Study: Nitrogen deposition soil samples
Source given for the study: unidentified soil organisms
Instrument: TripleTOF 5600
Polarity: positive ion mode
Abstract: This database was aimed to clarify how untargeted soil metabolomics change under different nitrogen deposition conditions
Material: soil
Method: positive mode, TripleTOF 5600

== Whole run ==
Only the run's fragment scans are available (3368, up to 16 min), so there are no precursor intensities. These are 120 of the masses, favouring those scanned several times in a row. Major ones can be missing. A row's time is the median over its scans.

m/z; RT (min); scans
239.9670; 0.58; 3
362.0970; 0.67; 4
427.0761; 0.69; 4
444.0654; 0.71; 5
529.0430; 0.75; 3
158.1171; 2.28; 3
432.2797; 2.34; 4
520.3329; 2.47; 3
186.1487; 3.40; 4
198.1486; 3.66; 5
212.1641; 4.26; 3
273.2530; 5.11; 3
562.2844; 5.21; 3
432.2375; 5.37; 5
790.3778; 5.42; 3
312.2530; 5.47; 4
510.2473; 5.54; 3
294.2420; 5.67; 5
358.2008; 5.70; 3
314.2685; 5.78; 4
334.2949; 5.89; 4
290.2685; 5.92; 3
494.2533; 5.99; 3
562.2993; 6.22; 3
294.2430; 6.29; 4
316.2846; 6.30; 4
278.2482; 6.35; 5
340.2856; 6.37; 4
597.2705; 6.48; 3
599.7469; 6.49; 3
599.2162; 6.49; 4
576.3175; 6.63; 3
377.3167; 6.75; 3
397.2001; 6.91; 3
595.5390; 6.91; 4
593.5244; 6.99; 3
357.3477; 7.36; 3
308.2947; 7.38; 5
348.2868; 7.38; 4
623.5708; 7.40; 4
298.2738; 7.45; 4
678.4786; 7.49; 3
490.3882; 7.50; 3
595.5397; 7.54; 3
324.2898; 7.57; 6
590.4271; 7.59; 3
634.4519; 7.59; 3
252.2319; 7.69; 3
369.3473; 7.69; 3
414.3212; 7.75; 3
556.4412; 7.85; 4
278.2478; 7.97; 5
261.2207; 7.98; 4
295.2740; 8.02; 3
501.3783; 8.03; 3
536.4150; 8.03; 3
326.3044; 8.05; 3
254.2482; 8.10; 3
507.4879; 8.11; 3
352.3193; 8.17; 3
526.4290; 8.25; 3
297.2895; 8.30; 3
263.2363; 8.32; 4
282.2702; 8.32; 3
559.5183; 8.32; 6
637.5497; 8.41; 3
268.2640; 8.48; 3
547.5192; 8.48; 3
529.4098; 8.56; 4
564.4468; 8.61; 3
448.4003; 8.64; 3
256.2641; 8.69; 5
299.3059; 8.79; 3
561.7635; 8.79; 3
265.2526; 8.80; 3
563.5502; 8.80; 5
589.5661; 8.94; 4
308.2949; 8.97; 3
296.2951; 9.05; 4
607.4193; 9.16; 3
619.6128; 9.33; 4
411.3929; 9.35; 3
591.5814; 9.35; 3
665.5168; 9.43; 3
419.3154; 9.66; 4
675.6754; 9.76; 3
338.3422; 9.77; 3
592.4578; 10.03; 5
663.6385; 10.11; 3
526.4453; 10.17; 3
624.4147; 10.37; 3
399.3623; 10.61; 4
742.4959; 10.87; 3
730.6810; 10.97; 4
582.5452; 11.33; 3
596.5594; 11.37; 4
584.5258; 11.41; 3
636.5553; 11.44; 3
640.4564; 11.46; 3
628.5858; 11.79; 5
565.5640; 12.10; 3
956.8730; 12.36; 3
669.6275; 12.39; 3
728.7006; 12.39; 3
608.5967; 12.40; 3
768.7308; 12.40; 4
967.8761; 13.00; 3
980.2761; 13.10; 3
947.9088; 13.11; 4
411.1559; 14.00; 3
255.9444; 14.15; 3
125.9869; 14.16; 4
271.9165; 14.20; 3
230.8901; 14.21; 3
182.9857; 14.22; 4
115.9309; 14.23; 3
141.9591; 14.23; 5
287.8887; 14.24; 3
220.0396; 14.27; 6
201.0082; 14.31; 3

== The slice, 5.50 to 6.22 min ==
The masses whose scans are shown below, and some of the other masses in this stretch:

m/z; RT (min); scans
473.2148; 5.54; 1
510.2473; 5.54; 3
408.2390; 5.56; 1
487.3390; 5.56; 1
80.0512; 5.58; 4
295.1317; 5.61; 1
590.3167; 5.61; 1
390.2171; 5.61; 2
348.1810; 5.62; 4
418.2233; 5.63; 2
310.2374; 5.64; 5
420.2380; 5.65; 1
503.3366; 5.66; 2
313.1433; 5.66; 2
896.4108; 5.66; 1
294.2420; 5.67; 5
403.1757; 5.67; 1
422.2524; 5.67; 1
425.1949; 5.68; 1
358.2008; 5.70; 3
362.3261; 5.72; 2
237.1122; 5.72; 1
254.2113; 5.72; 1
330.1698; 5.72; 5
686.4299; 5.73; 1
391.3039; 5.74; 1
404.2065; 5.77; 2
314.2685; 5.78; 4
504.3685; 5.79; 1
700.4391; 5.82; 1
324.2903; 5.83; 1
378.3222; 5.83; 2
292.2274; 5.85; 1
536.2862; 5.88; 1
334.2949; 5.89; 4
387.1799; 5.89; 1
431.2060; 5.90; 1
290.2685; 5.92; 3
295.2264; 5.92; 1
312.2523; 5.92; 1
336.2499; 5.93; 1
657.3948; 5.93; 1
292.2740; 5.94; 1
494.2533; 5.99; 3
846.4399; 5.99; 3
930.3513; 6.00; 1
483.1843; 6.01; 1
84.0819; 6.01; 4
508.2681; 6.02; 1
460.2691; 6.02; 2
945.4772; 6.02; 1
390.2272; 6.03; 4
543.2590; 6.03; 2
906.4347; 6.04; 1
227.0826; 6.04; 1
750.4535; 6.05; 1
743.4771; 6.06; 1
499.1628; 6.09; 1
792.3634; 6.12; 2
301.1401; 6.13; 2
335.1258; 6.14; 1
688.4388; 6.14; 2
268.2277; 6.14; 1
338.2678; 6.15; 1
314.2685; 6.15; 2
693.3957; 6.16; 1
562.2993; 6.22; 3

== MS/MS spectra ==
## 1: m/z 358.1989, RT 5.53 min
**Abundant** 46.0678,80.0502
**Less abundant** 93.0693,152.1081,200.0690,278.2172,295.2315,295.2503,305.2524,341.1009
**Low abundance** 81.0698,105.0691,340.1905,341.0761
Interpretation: Ion formula probably C21H28NO4+. A better scan would help confirm this.

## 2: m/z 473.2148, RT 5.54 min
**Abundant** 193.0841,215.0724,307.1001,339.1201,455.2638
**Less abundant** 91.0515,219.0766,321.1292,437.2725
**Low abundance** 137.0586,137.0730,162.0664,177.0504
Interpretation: Ion formula probably C26H33O8+. A better scan would help confirm this. Some main peaks are unassigned, so the spectrum may be mixed.

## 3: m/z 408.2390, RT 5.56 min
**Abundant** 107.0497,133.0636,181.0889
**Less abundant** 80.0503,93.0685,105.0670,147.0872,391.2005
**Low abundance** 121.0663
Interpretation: The ion is C22H34NO6+.

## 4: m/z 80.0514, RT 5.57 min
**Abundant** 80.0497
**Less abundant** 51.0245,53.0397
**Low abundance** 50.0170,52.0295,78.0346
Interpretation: The ion is C5H6N+.
Assigned peaks:
53.0397: C4H5+
80.0497: C5H6N+ precursor

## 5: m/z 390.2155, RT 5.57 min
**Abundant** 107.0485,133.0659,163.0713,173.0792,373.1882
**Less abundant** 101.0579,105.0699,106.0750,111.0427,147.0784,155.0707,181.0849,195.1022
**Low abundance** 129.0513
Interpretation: Losses from the precursor: NH3 to 373.1882. By mass alone: 105.0699 C8H9+. Tentative formulas, best first: C18H33ClN3O4+ 0.11.

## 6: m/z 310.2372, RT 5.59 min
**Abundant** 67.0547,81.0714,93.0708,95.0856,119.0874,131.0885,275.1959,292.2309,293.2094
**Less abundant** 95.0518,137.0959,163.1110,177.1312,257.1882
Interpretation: The ion is C18H32NO3+.
Assigned peaks:
67.0547: C5H7+
93.0708: C7H9+
95.0856: C7H11+
137.0959: C9H13O+
163.1110: C11H15O+
293.2094: C18H29O3+

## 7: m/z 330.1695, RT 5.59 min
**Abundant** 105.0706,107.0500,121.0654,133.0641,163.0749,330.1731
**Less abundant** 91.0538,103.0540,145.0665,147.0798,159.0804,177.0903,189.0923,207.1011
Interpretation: Tentative: 2,2`-{Methylenebis[(4,1-phenylene)oxymethylene]}bis(oxirane) (C19H20O4, [M+NH4]+), c1cc(OCC2CO2)ccc1Cc1ccc(OCC2CO2)cc1, or a close isomer.
Assigned peaks:
91.0538: C7H7+
103.0540: C8H7+
107.0500: C7H7O+
121.0654: C8H9O+
133.0641: C9H9O+
147.0798: C10H11O+
159.0804: C11H11O+
163.0749: C10H11O2+
189.0923: C12H13O2+
330.1731: C19H24NO4+ precursor

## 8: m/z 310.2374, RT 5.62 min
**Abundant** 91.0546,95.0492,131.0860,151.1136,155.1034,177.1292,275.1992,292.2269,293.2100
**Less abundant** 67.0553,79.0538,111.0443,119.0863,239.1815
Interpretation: The ion is C18H32NO3+.
Assigned peaks:
67.0553: C5H7+
79.0538: C6H7+
91.0546: C7H7+
95.0492: C6H7O+
111.0443: C6H7O2+
119.0863: C9H11+
131.0860: C10H11+
177.1292: C12H17O+
239.1815: C18H23+
275.1992: C18H27O2+
292.2269: C18H30NO2+
293.2100: C18H29O3+

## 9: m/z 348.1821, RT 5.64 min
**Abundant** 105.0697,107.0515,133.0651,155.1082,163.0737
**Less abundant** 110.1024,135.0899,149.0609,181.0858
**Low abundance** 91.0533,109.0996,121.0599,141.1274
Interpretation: The ion is C19H26NO5+.
Assigned peaks:
91.0533: C7H7+
105.0697: C8H9+
133.0651: C9H9O+
141.1274: C9H17O+
149.0609: C9H9O2+
155.1082: C9H15O2+
181.0858: C10H13O3+

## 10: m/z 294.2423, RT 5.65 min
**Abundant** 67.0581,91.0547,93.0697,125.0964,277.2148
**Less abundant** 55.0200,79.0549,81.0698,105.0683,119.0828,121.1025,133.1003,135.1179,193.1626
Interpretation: The ion is C18H32NO2+.
Assigned peaks:
79.0549: C6H7+
81.0698: C6H9+
91.0547: C7H7+
93.0697: C7H9+
121.1025: C9H13+
125.0964: C8H13O+
133.1003: C10H13+
135.1179: C10H15+
277.2148: C18H29O2+

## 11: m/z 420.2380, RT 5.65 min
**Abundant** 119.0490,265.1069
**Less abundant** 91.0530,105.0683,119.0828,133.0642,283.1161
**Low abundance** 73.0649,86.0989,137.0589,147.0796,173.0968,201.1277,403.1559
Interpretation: Ion formula probably C23H34NO6+.
Assigned peaks:
73.0649: C4H9O+
119.0490: C8H7O+
133.0642: C9H9O+
137.0589: C8H9O2+
147.0796: C10H11O+
173.0968: C12H13O+
201.1277: C14H17O+
265.1069: C14H17O5+
283.1161: C14H19O6+

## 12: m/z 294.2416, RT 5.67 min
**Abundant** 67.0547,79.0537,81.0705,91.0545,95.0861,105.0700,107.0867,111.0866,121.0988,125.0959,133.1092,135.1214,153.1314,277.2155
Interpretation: The ion is C18H32NO2+.
Assigned peaks:
67.0547: C5H7+
79.0537: C6H7+
81.0705: C6H9+
91.0545: C7H7+
95.0861: C7H11+
105.0700: C8H9+
107.0867: C8H11+
125.0959: C8H13O+
277.2155: C18H29O2+

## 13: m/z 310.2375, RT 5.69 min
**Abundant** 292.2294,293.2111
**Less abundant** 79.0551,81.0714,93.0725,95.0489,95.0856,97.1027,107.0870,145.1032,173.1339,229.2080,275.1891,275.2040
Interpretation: The ion is C18H32NO3+.
Assigned peaks:
79.0551: C6H7+
95.0489: C6H7O+
95.0856: C7H11+
97.1027: C7H13+
107.0870: C8H11+
292.2294: C18H30NO2+
293.2111: C18H29O3+

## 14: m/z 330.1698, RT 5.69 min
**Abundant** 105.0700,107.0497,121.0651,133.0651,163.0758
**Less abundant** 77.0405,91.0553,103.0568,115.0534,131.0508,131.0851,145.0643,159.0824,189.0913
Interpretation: C19H20O4, [M+NH4]+: 2,2`-{Methylenebis[(4,1-phenylene)oxymethylene]}bis(oxirane) or an isomer (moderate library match). c1cc(OCC2CO2)ccc1Cc1ccc(OCC2CO2)cc1.
Assigned peaks:
91.0553: C7H7+
107.0497: C7H7O+
115.0534: C9H7+
121.0651: C8H9O+
133.0651: C9H9O+
145.0643: C10H9O+
163.0758: C10H11O2+
189.0913: C12H13O2+

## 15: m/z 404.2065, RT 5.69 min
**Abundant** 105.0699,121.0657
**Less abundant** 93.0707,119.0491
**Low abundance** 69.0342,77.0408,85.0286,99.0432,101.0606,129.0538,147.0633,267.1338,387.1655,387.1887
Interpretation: The ion is C22H30NO6+.
Assigned peaks:
69.0342: C4H5O+
85.0286: C4H5O2+
93.0707: C7H9+
99.0432: C5H7O2+
101.0606: C5H9O2+
105.0699: C8H9+
119.0491: C8H7O+
121.0657: C8H9O+
129.0538: C6H9O3+

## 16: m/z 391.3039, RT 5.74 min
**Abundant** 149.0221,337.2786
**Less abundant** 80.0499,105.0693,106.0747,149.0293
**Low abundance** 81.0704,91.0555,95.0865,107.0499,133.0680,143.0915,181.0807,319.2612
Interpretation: By mass alone: 91.0555 C7H7+, 80.0499 C5H6N+.

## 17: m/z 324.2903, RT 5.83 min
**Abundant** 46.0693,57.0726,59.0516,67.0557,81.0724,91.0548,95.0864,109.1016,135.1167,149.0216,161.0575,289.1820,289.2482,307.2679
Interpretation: The ion is C20H38NO2+. Some main peaks are unassigned, so the spectrum may be mixed.

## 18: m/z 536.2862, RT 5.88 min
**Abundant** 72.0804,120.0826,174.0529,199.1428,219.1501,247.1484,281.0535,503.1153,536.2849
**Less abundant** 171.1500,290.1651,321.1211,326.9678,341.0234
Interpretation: By mass alone: 72.0804 C4H10N+.

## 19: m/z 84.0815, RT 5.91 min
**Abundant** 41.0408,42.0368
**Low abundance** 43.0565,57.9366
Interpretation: Ion formula probably C5H10N+. Another ion of the same compound would help confirm this. Some main peaks are unassigned, so the spectrum may be mixed.

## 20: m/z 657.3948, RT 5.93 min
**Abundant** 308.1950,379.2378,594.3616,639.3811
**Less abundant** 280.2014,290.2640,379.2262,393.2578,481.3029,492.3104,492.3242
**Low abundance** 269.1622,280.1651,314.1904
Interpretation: Tentative formulas, best first: C33H57N2O11+ 0.32.

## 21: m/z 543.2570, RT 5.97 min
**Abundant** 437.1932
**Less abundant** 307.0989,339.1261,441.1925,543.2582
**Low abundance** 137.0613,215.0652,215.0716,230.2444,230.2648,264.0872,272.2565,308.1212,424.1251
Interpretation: Ion formula probably C30H39O9+. A better scan would help confirm this.
Assigned peaks:
215.0716: C13H11O3+
307.0989: C19H15O4+
339.1261: C20H19O5+
437.1932: C26H29O6+
441.1925: C25H29O7+
543.2582: C30H39O9+ precursor

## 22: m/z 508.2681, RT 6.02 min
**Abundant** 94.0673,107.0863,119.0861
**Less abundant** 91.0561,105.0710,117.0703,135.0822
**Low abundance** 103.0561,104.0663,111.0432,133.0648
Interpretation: By mass alone: 119.0861 C9H11+, 117.0703 C9H9+, 107.0863 C8H11+, 105.0710 C8H9+.

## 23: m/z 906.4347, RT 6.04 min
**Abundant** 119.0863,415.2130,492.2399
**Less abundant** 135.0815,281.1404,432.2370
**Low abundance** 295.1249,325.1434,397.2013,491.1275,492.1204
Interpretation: By mass alone: 135.0815 C9H11O+, 119.0863 C9H11+.

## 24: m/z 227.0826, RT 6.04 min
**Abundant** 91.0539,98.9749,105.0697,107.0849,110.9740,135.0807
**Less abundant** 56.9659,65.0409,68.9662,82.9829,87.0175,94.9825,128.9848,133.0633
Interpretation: By mass alone: 105.0697 C8H9+.

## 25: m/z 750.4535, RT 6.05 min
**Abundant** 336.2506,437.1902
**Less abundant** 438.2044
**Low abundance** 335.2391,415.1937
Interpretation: Tentative formulas, best first: C37H69NO12P+ 0.26.

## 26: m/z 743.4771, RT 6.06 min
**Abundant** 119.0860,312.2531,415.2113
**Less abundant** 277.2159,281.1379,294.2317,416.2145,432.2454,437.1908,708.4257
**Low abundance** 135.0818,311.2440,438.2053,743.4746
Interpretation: By mass alone: 135.0818 C9H11O+, 119.0860 C9H11+.

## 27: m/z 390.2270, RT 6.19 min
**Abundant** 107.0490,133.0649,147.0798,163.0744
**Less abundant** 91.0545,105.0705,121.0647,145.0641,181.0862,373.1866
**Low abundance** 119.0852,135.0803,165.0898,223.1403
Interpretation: The ion is C22H32NO5+.
Assigned peaks:
91.0545: C7H7+
105.0705: C8H9+
107.0490: C7H7O+
119.0852: C9H11+
121.0647: C8H9O+
133.0649: C9H9O+
135.0803: C9H11O+
145.0641: C10H9O+
147.0798: C10H11O+
163.0744: C10H11O2+
181.0862: C10H13O3+

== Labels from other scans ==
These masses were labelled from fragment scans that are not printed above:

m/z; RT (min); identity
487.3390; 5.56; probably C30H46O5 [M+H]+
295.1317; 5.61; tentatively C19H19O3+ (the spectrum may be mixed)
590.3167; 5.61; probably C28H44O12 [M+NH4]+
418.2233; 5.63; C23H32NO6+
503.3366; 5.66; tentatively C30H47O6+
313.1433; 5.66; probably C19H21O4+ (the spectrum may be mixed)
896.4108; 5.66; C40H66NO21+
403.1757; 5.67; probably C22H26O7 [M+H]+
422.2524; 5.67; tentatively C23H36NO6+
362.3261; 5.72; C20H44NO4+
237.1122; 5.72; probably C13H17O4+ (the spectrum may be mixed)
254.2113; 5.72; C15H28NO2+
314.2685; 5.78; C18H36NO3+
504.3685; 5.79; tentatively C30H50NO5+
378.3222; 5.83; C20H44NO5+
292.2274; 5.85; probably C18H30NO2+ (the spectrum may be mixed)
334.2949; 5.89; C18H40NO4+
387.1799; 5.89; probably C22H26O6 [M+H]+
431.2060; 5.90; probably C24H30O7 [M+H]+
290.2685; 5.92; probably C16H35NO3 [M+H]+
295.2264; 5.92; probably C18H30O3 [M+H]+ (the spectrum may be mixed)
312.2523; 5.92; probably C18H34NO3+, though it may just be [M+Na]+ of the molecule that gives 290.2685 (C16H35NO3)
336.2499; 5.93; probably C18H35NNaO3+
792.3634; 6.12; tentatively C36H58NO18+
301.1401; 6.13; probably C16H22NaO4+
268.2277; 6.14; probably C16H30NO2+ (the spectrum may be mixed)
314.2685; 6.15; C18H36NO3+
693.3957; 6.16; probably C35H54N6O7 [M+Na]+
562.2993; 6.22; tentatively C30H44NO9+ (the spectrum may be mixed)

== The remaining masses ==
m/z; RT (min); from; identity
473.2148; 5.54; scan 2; tentatively C26H33O8+ (the spectrum may be mixed)
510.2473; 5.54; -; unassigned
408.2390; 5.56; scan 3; probably C22H34NO6+
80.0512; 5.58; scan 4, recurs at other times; C5H6N+ (perhaps background, or a peak's tail)
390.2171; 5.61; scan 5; unassigned
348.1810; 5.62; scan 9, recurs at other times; C19H26NO5+ (perhaps background, or a peak's tail)
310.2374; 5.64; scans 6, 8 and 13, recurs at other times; C18H32NO3+ (perhaps background, or a peak's tail)
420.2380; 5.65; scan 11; tentatively C23H34NO6+
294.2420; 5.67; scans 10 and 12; C18H32NO2+
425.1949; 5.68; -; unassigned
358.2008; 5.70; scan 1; tentatively C21H28NO4+
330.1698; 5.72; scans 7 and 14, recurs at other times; tentatively 2,2`-{Methylenebis[(4,1-phenylene)oxymethylene]}bis(oxirane) or an isomer, C19H20O4 [M+NH4]+, usually a lab contaminant (perhaps background, or a peak's tail)
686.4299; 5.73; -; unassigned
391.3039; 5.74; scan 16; unassigned
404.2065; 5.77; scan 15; C22H30NO6+
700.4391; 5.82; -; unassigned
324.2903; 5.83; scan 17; probably C20H38NO2+ (the spectrum may be mixed)
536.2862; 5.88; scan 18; unassigned
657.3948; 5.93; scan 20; unassigned
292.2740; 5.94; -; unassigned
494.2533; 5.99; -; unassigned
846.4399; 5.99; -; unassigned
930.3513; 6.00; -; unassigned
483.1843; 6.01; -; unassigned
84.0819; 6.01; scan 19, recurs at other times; tentatively C5H10N+ (the spectrum may be mixed) (perhaps background, or a peak's tail)
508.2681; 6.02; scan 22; unassigned
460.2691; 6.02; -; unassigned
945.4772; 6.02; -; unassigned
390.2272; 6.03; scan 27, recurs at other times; C22H32NO5+ (perhaps background, or a peak's tail)
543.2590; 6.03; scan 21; tentatively C30H39O9+
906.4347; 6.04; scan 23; unassigned
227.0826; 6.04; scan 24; unassigned
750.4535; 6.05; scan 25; unassigned
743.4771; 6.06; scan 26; unassigned
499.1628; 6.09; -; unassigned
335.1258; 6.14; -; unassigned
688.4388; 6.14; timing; probably [M+NH4]+ of the molecule that gives 693.3957 (C35H54N6O7)
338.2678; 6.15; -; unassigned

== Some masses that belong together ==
- At 6.16 min, 2 masses probably come from one molecule, C35H54N6O7: 693.3957 [M+Na]+ and 688.4388 [M+NH4]+.